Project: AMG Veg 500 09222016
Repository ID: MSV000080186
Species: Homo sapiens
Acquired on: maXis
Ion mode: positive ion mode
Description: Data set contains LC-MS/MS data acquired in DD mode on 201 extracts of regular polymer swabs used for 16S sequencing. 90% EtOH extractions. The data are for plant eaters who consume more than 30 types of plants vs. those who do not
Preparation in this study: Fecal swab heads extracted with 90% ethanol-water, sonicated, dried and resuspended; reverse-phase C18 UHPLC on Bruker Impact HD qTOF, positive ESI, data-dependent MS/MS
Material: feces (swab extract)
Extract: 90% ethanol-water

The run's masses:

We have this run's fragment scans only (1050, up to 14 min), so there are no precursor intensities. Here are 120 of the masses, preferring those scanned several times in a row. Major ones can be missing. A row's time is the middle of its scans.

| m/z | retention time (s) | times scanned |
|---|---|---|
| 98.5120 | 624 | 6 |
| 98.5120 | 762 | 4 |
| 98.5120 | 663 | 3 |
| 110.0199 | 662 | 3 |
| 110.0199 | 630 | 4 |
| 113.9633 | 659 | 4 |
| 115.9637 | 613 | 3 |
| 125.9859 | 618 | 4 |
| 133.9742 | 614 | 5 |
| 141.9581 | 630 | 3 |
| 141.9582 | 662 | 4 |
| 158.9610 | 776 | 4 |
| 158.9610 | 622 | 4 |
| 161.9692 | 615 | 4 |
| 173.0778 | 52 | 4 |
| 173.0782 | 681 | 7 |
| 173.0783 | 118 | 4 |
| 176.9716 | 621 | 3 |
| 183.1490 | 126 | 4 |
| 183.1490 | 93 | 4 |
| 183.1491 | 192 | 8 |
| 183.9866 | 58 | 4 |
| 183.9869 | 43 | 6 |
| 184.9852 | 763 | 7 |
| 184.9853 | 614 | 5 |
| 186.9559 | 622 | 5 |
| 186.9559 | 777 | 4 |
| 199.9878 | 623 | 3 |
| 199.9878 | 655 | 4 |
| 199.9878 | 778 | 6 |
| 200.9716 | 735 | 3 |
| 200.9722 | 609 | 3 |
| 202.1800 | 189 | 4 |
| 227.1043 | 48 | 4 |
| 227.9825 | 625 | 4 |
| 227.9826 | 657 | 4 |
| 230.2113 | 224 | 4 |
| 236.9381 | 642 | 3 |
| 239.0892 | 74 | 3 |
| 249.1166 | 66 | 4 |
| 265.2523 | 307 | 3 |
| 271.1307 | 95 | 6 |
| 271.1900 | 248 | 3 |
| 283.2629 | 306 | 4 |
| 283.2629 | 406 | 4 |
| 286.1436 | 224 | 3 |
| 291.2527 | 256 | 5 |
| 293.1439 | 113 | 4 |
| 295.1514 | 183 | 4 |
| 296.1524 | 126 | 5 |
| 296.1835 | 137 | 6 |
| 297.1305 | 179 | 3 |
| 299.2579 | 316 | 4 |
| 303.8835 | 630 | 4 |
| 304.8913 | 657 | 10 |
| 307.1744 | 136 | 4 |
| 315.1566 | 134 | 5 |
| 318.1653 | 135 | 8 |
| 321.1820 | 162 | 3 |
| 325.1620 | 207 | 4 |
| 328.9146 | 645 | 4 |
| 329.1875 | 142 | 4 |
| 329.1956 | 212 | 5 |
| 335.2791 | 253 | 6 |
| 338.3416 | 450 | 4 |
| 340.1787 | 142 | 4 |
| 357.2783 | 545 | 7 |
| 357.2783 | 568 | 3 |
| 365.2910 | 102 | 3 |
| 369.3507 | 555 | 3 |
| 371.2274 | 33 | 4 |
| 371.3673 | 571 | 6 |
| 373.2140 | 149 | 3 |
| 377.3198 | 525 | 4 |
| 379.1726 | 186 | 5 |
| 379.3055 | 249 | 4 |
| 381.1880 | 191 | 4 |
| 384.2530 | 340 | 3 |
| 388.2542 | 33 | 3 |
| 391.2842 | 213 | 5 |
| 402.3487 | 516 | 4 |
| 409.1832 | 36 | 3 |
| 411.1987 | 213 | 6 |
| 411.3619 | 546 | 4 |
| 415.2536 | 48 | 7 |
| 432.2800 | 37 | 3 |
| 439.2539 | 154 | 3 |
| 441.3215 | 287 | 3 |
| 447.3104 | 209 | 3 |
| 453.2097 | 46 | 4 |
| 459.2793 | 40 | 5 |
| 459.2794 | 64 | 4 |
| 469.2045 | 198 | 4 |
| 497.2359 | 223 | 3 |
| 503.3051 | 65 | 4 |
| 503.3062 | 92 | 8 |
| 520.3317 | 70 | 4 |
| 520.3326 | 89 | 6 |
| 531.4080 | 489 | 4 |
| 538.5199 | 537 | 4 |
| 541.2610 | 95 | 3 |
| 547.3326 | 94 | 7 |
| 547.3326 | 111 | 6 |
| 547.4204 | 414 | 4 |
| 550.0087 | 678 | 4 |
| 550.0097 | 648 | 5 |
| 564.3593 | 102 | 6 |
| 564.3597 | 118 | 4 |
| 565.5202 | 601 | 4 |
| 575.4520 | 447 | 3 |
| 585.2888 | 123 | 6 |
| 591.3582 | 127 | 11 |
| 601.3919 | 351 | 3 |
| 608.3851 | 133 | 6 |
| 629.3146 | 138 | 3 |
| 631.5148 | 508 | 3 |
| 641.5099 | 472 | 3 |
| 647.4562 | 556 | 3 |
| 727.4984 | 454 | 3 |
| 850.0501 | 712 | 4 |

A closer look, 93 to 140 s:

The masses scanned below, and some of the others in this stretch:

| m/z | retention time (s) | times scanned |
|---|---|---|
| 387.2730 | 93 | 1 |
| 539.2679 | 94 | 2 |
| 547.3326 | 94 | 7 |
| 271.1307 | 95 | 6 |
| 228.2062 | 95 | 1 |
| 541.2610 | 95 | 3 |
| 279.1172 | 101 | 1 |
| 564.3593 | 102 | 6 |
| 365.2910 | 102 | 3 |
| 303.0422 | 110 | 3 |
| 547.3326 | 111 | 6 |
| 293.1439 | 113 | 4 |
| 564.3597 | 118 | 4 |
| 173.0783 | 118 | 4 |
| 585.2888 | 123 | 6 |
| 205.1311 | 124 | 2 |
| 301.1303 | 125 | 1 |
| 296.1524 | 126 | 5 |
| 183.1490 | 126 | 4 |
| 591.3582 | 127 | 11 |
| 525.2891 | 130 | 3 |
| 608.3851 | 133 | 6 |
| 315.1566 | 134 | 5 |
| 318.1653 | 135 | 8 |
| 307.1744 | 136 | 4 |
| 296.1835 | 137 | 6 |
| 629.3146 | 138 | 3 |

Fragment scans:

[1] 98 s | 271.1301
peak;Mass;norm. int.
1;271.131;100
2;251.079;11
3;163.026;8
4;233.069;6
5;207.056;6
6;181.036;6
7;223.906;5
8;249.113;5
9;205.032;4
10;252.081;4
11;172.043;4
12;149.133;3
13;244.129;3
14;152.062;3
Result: No confident match or formula.

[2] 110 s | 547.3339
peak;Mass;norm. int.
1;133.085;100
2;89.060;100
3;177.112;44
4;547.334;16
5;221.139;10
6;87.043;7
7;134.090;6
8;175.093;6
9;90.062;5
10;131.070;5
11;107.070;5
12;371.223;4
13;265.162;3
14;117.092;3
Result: [M+H]+ of C24H50O13, probably dodecaethylene glycol, OCCOCCOCCOCCOCCOCCOCCOCCOCCOCCOCCOCCO. Class: Organooxygen compounds.
Candidates for C24H50O13 [M+H]+, with the chance of each:
  dodecaethylene glycol, OCCOCCOCCOCCOCCOCCOCCOCCOCCOCCOCCOCCO, p=0.70
  not listed, p=0.30
Peak assignments:
  87.043: C4H7O2+
  89.060: C4H9O2+ (*CCOCCO)
  107.070: C4H11O3+ (*OCCOCCO)
  131.070: C6H11O3+
  133.085: C6H13O3+ (*CCOCCOCCO)
  177.112: C8H17O4+ (*CCOCCOCCOCCO)

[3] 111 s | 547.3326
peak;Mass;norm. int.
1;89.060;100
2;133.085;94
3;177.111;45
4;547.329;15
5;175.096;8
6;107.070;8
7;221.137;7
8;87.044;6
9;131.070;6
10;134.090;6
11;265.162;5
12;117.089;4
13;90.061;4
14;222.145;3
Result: Tentatively dodecaethylene glycol, OCCOCCOCCOCCOCCOCCOCCOCCOCCOCCOCCOCCO (C24H50O13, [M+H]+). Class: Organooxygen compounds.
Candidates for C24H50O13 [M+H]+, with the chance of each:
  dodecaethylene glycol, OCCOCCOCCOCCOCCOCCOCCOCCOCCOCCOCCOCCO, p=0.70
  not listed, p=0.30
Peak assignments:
  87.044: C4H7O2+
  89.060: C4H9O2+
  107.070: C4H11O3+
  131.070: C6H11O3+
  133.085: C6H13O3+
  175.096: C8H15O4+
  177.111: C8H17O4+
  221.137: C10H21O5+
  547.329: precursor

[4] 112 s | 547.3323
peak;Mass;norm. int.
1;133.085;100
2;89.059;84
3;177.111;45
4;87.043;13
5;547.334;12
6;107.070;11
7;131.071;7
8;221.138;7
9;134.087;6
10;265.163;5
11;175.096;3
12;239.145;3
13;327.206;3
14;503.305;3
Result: Tentatively dodecaethylene glycol, OCCOCCOCCOCCOCCOCCOCCOCCOCCOCCOCCOCCO (C24H50O13, [M+H]+). Class: Organooxygen compounds.
Candidates for C24H50O13 [M+H]+, with the chance of each:
  dodecaethylene glycol, OCCOCCOCCOCCOCCOCCOCCOCCOCCOCCOCCOCCO, p=0.70
  not listed, p=0.30
Peak assignments:
  87.043: C4H7O2+
  89.059: C4H9O2+
  107.070: C4H11O3+
  131.071: C6H11O3+
  133.085: C6H13O3+
  221.138: C10H21O5+
  265.163: C12H25O6+
  547.334: precursor

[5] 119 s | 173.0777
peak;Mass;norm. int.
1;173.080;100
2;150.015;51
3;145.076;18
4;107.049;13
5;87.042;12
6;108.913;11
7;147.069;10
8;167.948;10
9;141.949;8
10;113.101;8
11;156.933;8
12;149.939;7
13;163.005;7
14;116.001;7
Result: No confident match or formula.

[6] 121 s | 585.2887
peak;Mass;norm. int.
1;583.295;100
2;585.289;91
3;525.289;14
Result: Best ion formula, uncertain: C24H50KO13+. Another ion of the same compound would help confirm this.

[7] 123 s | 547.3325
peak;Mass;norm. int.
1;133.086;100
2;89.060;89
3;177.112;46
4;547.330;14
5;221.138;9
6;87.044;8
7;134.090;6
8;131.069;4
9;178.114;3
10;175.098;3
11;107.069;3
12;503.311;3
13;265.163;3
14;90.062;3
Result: [M+H]+ of C24H50O13, probably dodecaethylene glycol, OCCOCCOCCOCCOCCOCCOCCOCCOCCOCCOCCOCCO. Class: Organooxygen compounds.
Candidates for C24H50O13 [M+H]+, with the chance of each:
  dodecaethylene glycol, OCCOCCOCCOCCOCCOCCOCCOCCOCCOCCOCCOCCO, p=0.71
  not listed, p=0.29
Peak assignments:
  87.044: C4H7O2+
  89.060: C4H9O2+ (*CCOCCO)
  131.069: C6H11O3+
  133.086: C6H13O3+ (*CCOCCOCCO)
  177.112: C8H17O4+ (*CCOCCOCCOCCO)
  221.138: C10H21O5+ (*CCOCCOCCOCCOCCO)
  547.330: precursor

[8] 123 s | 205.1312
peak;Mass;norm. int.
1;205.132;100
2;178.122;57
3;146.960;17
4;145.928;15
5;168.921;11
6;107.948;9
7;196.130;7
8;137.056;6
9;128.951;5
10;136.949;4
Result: Best ion formula, uncertain: C10H18N2NaO+. A better scan would help confirm this.

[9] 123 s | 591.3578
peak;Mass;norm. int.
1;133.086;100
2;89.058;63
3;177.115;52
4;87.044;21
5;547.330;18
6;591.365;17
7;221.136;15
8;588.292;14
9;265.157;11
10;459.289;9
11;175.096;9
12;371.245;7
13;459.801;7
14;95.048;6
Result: [M+H]+ of C26H54O14, probably HO-PEG13-OH, OCCOCCOCCOCCOCCOCCOCCOCCOCCOCCOCCOCCOCCO. Class: Organooxygen compounds.
Candidates for C26H54O14 [M+H]+, with the chance of each:
  HO-PEG13-OH, OCCOCCOCCOCCOCCOCCOCCOCCOCCOCCOCCOCCOCCO, p=0.85
  not listed, p=0.15
Peak assignments:
  87.044: C4H7O2+
  95.048: C6H7O+
  133.086: C6H13O3+ (*CCOCCOCCO)
  175.096: C8H15O4+
  265.157: C19H21O+
  547.330: C24H51O13+ (loss of C2H4O)

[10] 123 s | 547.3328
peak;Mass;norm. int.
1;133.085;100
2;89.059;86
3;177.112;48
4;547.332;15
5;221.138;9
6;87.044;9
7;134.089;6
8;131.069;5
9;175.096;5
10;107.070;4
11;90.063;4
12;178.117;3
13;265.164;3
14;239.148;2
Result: [M+H]+ of C24H50O13, probably dodecaethylene glycol, OCCOCCOCCOCCOCCOCCOCCOCCOCCOCCOCCOCCO. Class: Organooxygen compounds.
Candidates for C24H50O13 [M+H]+, with the chance of each:
  dodecaethylene glycol, OCCOCCOCCOCCOCCOCCOCCOCCOCCOCCOCCOCCO, p=0.71
  not listed, p=0.29
Peak assignments:
  87.044: C4H7O2+
  89.059: C4H9O2+ (*CCOCCO)
  107.070: C4H11O3+ (*OCCOCCO)
  131.069: C6H11O3+
  133.085: C6H13O3+ (*CCOCCOCCO)
  175.096: C8H15O4+
  177.112: C8H17O4+ (*CCOCCOCCOCCO)
  221.138: C10H21O5+ (*CCOCCOCCOCCOCCO)
  547.332: precursor

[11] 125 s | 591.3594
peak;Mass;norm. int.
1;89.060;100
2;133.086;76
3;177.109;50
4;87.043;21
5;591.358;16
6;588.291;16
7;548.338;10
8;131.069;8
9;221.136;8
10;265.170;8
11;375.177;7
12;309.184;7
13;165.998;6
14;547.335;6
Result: [M+H]+ of C26H54O14, probably HO-PEG13-OH, OCCOCCOCCOCCOCCOCCOCCOCCOCCOCCOCCOCCOCCO. A better scan would help confirm this.
Candidates for C26H54O14 [M+H]+, with the chance of each:
  HO-PEG13-OH, OCCOCCOCCOCCOCCOCCOCCOCCOCCOCCOCCOCCOCCO, p=0.79
  not listed, p=0.21
Peak assignments:
  87.043: C4H7O2+
  89.060: C4H9O2+ (*CCOCCO)
  133.086: C6H13O3+ (*CCOCCOCCO)
  309.184: C21H25O2+
  591.358: precursor

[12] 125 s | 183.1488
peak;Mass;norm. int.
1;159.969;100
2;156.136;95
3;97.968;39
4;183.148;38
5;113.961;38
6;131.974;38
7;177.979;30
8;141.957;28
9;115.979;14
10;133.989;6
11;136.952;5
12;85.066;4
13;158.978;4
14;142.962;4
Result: Reads as inorganic or metal-containing ion. A better scan would help confirm this.

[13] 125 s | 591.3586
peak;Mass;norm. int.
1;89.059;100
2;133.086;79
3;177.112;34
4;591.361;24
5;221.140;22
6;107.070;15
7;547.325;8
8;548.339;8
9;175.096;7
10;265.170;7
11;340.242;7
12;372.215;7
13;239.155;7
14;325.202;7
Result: [M+H]+ of C26H54O14, probably HO-PEG13-OH, OCCOCCOCCOCCOCCOCCOCCOCCOCCOCCOCCOCCOCCO. Class: Organooxygen compounds.
Candidates for C26H54O14 [M+H]+, with the chance of each:
  HO-PEG13-OH, OCCOCCOCCOCCOCCOCCOCCOCCOCCOCCOCCOCCOCCO, p=0.88
  not listed, p=0.12
Peak assignments:
  89.059: C4H9O2+ (*CCOCCO)
  107.070: C4H11O3+ (*OCCOCCO)
  133.086: C6H13O3+ (*CCOCCOCCO)
  175.096: C8H15O4+
  177.112: C8H17O4+ (*CCOCCOCCOCCO)
  591.361: precursor

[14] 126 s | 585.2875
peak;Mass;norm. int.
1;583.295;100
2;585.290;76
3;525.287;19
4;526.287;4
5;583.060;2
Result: Ion formula C24H50KO13+; adduct and structure open. Another ion of the same compound would help confirm this.

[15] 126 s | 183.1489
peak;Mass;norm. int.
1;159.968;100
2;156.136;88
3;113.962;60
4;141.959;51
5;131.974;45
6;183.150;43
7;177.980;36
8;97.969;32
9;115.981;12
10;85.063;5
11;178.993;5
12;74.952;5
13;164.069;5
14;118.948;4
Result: Reads as inorganic or metal-containing ion. A better scan would help confirm this.

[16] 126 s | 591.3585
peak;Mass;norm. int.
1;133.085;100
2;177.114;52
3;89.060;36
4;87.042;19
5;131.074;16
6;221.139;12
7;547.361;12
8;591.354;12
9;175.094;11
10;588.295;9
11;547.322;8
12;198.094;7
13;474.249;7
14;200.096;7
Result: [M+H]+ of C26H54O14, probably HO-PEG13-OH, OCCOCCOCCOCCOCCOCCOCCOCCOCCOCCOCCOCCOCCO.
Candidates for C26H54O14 [M+H]+, with the chance of each:
  HO-PEG13-OH, OCCOCCOCCOCCOCCOCCOCCOCCOCCOCCOCCOCCOCCO, p=0.85
  not listed, p=0.15
Peak assignments:
  89.060: C4H9O2+ (*CCOCCO)
  133.085: C6H13O3+ (*CCOCCOCCO)
  591.354: precursor

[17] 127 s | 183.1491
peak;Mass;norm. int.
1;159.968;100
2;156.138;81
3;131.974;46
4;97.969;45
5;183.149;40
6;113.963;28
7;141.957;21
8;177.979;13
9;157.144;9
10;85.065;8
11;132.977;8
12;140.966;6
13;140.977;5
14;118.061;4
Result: Ion C10H19N2O+, likely [M+H]+ of C10H18N2O; structure open. Some main peaks are unassigned, so the spectrum may be mixed.

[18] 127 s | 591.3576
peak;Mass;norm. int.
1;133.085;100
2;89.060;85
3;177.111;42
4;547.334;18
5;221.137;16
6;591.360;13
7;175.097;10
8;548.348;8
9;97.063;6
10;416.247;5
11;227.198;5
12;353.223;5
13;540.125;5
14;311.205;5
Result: [M+H]+ of C26H54O14, probably HO-PEG13-OH, OCCOCCOCCOCCOCCOCCOCCOCCOCCOCCOCCOCCOCCO. Class: Organooxygen compounds.
Candidates for C26H54O14 [M+H]+, with the chance of each:
  HO-PEG13-OH, OCCOCCOCCOCCOCCOCCOCCOCCOCCOCCOCCOCCOCCO, p=0.88
  not listed, p=0.12
Peak assignments:
  89.060: C4H9O2+ (*CCOCCO)
  133.085: C6H13O3+ (*CCOCCOCCO)
  177.111: C8H17O4+ (*CCOCCOCCOCCO)
  311.205: C14H31O7+ (*CCOCCOCCOCCOCCOCCOCCO)
  591.360: precursor

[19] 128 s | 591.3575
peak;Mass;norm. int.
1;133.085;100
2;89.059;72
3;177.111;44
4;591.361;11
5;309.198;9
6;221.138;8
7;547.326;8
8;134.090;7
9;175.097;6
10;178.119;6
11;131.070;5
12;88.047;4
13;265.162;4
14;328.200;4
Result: [M+H]+ of C26H54O14, probably HO-PEG13-OH, OCCOCCOCCOCCOCCOCCOCCOCCOCCOCCOCCOCCOCCO. Class: Organooxygen compounds.
Candidates for C26H54O14 [M+H]+, with the chance of each:
  HO-PEG13-OH, OCCOCCOCCOCCOCCOCCOCCOCCOCCOCCOCCOCCOCCO, p=0.89
  not listed, p=0.11
Peak assignments:
  89.059: C4H9O2+ (*CCOCCO)
  131.070: C6H11O3+
  133.085: C6H13O3+ (*CCOCCOCCO)
  175.097: C8H15O4+
  177.111: C8H17O4+ (*CCOCCOCCOCCO)
  221.138: C10H21O5+ (*CCOCCOCCOCCOCCO)
  591.361: precursor

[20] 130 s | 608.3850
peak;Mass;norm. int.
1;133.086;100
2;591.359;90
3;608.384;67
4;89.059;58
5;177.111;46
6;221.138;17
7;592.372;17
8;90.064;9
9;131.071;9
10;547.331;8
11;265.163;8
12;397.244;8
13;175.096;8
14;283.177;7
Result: [M+NH4]+ of C26H54O14, probably HO-PEG13-OH, OCCOCCOCCOCCOCCOCCOCCOCCOCCOCCOCCOCCOCCO. Class: Organooxygen compounds.
Candidates for C26H54O14 [M+NH4]+, with the chance of each:
  HO-PEG13-OH, OCCOCCOCCOCCOCCOCCOCCOCCOCCOCCOCCOCCOCCO, p=0.85
  not listed, p=0.15
Peak assignments:
  89.059: C4H9O2+ (*CCOCCO)
  133.086: C6H13O3+ (*CCOCCOCCO)
  175.096: C8H15O4+
  221.138: C10H21O5+ (*CCOCCOCCOCCOCCO)
  265.163: C12H25O6+ (*CCOCCOCCOCCOCCOCCO)
  547.331: C24H51O13+ (*OCCOCCOCCOCCOCCOCCOCCOCCOCCOCCOCCOCCO)
  591.359: C26H55O14+ (loss of NH3)
  608.384: precursor

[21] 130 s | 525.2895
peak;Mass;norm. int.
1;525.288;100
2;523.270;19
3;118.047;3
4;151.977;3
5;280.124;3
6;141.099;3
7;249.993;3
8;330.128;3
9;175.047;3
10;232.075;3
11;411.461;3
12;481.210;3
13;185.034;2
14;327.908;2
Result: Best ion formula, uncertain: C22H46NaO12+. Another ion of the same compound would help confirm this.

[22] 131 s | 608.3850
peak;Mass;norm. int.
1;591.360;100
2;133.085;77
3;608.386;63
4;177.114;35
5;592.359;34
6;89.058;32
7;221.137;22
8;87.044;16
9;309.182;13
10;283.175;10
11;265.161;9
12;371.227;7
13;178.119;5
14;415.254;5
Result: Ion formula C26H58NO14+; adduct and structure open.

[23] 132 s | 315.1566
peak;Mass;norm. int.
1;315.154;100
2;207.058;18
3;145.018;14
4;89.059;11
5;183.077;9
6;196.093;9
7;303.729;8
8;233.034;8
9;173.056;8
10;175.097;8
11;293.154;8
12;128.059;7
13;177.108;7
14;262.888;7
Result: Small ions: 173.056 C6H9N2O4+, 89.059 C4H9O2+.

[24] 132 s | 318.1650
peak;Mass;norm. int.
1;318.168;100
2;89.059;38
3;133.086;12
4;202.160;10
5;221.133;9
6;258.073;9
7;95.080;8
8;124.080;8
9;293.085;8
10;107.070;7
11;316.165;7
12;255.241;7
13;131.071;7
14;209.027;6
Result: Small ions: 133.086 C6H13O3+, 131.071 C6H11O3+, 107.070 C4H11O3+, 89.059 C4H9O2+.

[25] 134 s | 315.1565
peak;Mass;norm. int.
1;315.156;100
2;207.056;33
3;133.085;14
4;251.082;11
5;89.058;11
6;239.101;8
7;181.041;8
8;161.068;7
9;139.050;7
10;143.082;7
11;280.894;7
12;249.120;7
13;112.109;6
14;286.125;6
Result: Small ions: 139.050 C6H7N2O2+, 133.085 C6H13O3+.

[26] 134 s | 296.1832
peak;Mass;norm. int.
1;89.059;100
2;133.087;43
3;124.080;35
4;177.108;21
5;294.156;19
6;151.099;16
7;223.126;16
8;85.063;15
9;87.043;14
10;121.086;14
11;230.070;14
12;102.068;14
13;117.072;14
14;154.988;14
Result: Small ions: 121.086 C5H13O3+, 89.059 C4H9O2+.

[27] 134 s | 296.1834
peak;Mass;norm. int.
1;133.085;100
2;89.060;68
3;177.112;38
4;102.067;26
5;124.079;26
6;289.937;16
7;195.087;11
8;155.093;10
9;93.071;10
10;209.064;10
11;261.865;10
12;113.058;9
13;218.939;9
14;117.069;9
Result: Small ions: 117.069 C9H9+, 89.060 C4H9O2+.

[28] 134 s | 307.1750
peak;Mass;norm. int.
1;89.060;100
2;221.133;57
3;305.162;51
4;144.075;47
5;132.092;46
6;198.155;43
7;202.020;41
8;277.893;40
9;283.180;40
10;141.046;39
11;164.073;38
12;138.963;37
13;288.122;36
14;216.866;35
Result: No confident match or formula.

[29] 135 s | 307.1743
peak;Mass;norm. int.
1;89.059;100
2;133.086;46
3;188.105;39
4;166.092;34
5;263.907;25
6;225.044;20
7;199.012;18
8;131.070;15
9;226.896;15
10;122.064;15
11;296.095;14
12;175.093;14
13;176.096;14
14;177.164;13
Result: Small ions: 133.086 C6H13O3+, 89.059 C4H9O2+.

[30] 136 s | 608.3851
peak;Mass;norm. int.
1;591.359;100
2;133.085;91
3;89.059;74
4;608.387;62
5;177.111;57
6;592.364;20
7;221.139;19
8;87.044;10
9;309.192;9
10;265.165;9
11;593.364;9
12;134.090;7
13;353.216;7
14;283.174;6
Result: [M+NH4]+ of C26H54O14, probably HO-PEG13-OH, OCCOCCOCCOCCOCCOCCOCCOCCOCCOCCOCCOCCOCCO. Class: Organooxygen compounds.
Candidates for C26H54O14 [M+NH4]+, with the chance of each:
  HO-PEG13-OH, OCCOCCOCCOCCOCCOCCOCCOCCOCCOCCOCCOCCOCCO, p=0.86
  not listed, p=0.14
Peak assignments:
  87.044: C4H7O2+
  89.059: C4H9O2+ (*CCOCCO)
  133.085: C6H13O3+ (*CCOCCOCCO)
  177.111: C8H17O4+ (*CCOCCOCCOCCO)
  265.165: C12H25O6+ (*CCOCCOCCOCCOCCOCCO)
  283.174: C12H27O7+ (*OCCOCCOCCOCCOCCOCCO)
  591.359: C26H55O14+ (loss of NH3)
  608.387: precursor

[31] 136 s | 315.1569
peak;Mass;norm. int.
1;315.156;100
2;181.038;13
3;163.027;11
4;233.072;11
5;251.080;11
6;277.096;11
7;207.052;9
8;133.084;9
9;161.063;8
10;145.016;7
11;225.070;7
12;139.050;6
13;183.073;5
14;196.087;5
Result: Small ions: 139.050 C6H7N2O2+.

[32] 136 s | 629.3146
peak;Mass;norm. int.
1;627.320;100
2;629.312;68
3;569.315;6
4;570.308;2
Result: Elutes with scan 20, and together they fit one molecule, C26H54O14, as [M+NH4]+ there and [M+K]+ here. The ion is then C26H54KO14+.

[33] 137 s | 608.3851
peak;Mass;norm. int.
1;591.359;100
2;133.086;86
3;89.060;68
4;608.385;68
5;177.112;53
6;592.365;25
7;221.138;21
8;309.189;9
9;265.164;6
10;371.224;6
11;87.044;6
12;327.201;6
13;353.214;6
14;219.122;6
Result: [M+NH4]+ of C26H54O14, probably HO-PEG13-OH, OCCOCCOCCOCCOCCOCCOCCOCCOCCOCCOCCOCCOCCO. Class: Organooxygen compounds.
Candidates for C26H54O14 [M+NH4]+, with the chance of each:
  HO-PEG13-OH, OCCOCCOCCOCCOCCOCCOCCOCCOCCOCCOCCOCCOCCO, p=0.86
  not listed, p=0.14
Peak assignments:
  87.044: C4H7O2+
  89.060: C4H9O2+ (*CCOCCO)
  133.086: C6H13O3+ (*CCOCCOCCO)
  177.112: C8H17O4+ (*CCOCCOCCOCCO)
  219.122: C10H19O5+
  221.138: C10H21O5+ (*CCOCCOCCOCCOCCO)
  265.164: C12H25O6+ (*CCOCCOCCOCCOCCOCCO)
  327.201: C14H31O8+ (*OCCOCCOCCOCCOCCOCCOCCO)
  591.359: C26H55O14+ (loss of NH3)
  608.385: precursor

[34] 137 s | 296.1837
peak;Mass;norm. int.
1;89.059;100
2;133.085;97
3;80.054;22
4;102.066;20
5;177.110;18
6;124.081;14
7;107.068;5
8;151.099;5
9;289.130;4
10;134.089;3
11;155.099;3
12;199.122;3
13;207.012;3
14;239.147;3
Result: Small ions: 133.085 C6H13O3+, 102.066 C3H8N3O+, 89.059 C4H9O2+.

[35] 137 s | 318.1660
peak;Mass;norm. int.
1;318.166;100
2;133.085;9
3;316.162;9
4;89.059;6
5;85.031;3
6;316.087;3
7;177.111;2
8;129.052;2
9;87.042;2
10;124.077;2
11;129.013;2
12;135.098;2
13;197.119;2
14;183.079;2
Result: Small ions: 89.059 C4H9O2+.

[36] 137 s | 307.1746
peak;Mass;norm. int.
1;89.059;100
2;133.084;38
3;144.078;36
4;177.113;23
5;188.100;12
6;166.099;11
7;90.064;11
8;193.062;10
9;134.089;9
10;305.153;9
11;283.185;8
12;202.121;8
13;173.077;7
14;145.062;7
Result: Small ions: 89.059 C4H9O2+.

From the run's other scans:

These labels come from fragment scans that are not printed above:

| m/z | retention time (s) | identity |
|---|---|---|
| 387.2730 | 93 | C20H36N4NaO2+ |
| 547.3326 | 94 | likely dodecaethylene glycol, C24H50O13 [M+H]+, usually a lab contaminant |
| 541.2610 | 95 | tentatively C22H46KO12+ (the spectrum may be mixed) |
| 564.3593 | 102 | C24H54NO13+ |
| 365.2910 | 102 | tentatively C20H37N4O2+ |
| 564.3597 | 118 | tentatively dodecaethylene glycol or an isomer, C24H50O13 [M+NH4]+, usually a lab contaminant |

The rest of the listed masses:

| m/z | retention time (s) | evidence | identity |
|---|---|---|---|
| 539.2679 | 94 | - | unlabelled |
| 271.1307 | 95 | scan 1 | unlabelled |
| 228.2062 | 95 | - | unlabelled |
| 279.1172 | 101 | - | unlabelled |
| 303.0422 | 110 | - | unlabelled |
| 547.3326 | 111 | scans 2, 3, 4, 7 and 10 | likely dodecaethylene glycol, C24H50O13 [M+H]+, usually a lab contaminant |
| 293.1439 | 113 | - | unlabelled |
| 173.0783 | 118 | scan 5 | unlabelled |
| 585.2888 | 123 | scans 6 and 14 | tentatively C24H50KO13+ |
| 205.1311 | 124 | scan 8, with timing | probably [M+Na]+ of the molecule that gives 183.1490 (C10H18N2O) |
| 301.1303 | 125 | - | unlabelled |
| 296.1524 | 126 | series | probably an ethoxylated polymer, one of a series with steps of C2H4O |
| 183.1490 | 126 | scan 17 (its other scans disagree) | probably C10H18N2O [M+H]+ (the spectrum may be mixed) |
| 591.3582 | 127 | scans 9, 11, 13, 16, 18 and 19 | likely HO-PEG13-OH, C26H54O14 [M+H]+, usually a lab contaminant |
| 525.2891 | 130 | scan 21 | tentatively C22H46NaO12+ |
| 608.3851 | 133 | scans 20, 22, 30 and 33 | likely HO-PEG13-OH, C26H54O14 [M+NH4]+, usually a lab contaminant |
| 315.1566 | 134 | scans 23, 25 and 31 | unlabelled |
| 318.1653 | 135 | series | probably an ethoxylated polymer, one of a series with steps of C2H4O |
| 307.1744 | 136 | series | probably an ethoxylated polymer, one of a series with steps of C2H4O |
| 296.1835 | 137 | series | probably an ethoxylated polymer, one of a series with steps of C2H4O |
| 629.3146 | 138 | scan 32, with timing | probably [M+K]+ of the molecule that gives 608.3851 (likely HO-PEG13-OH), usually a lab contaminant |

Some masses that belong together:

- At 126 s, 2 masses probably come from one molecule, C10H18N2O: 183.1490 [M+H]+ and 205.1311 [M+Na]+.
- At 133 s, 2 masses probably come from one molecule, likely HO-PEG13-OH (C26H54O14), usually a lab contaminant: 608.3851 [M+NH4]+ and 629.3146 [M+K]+.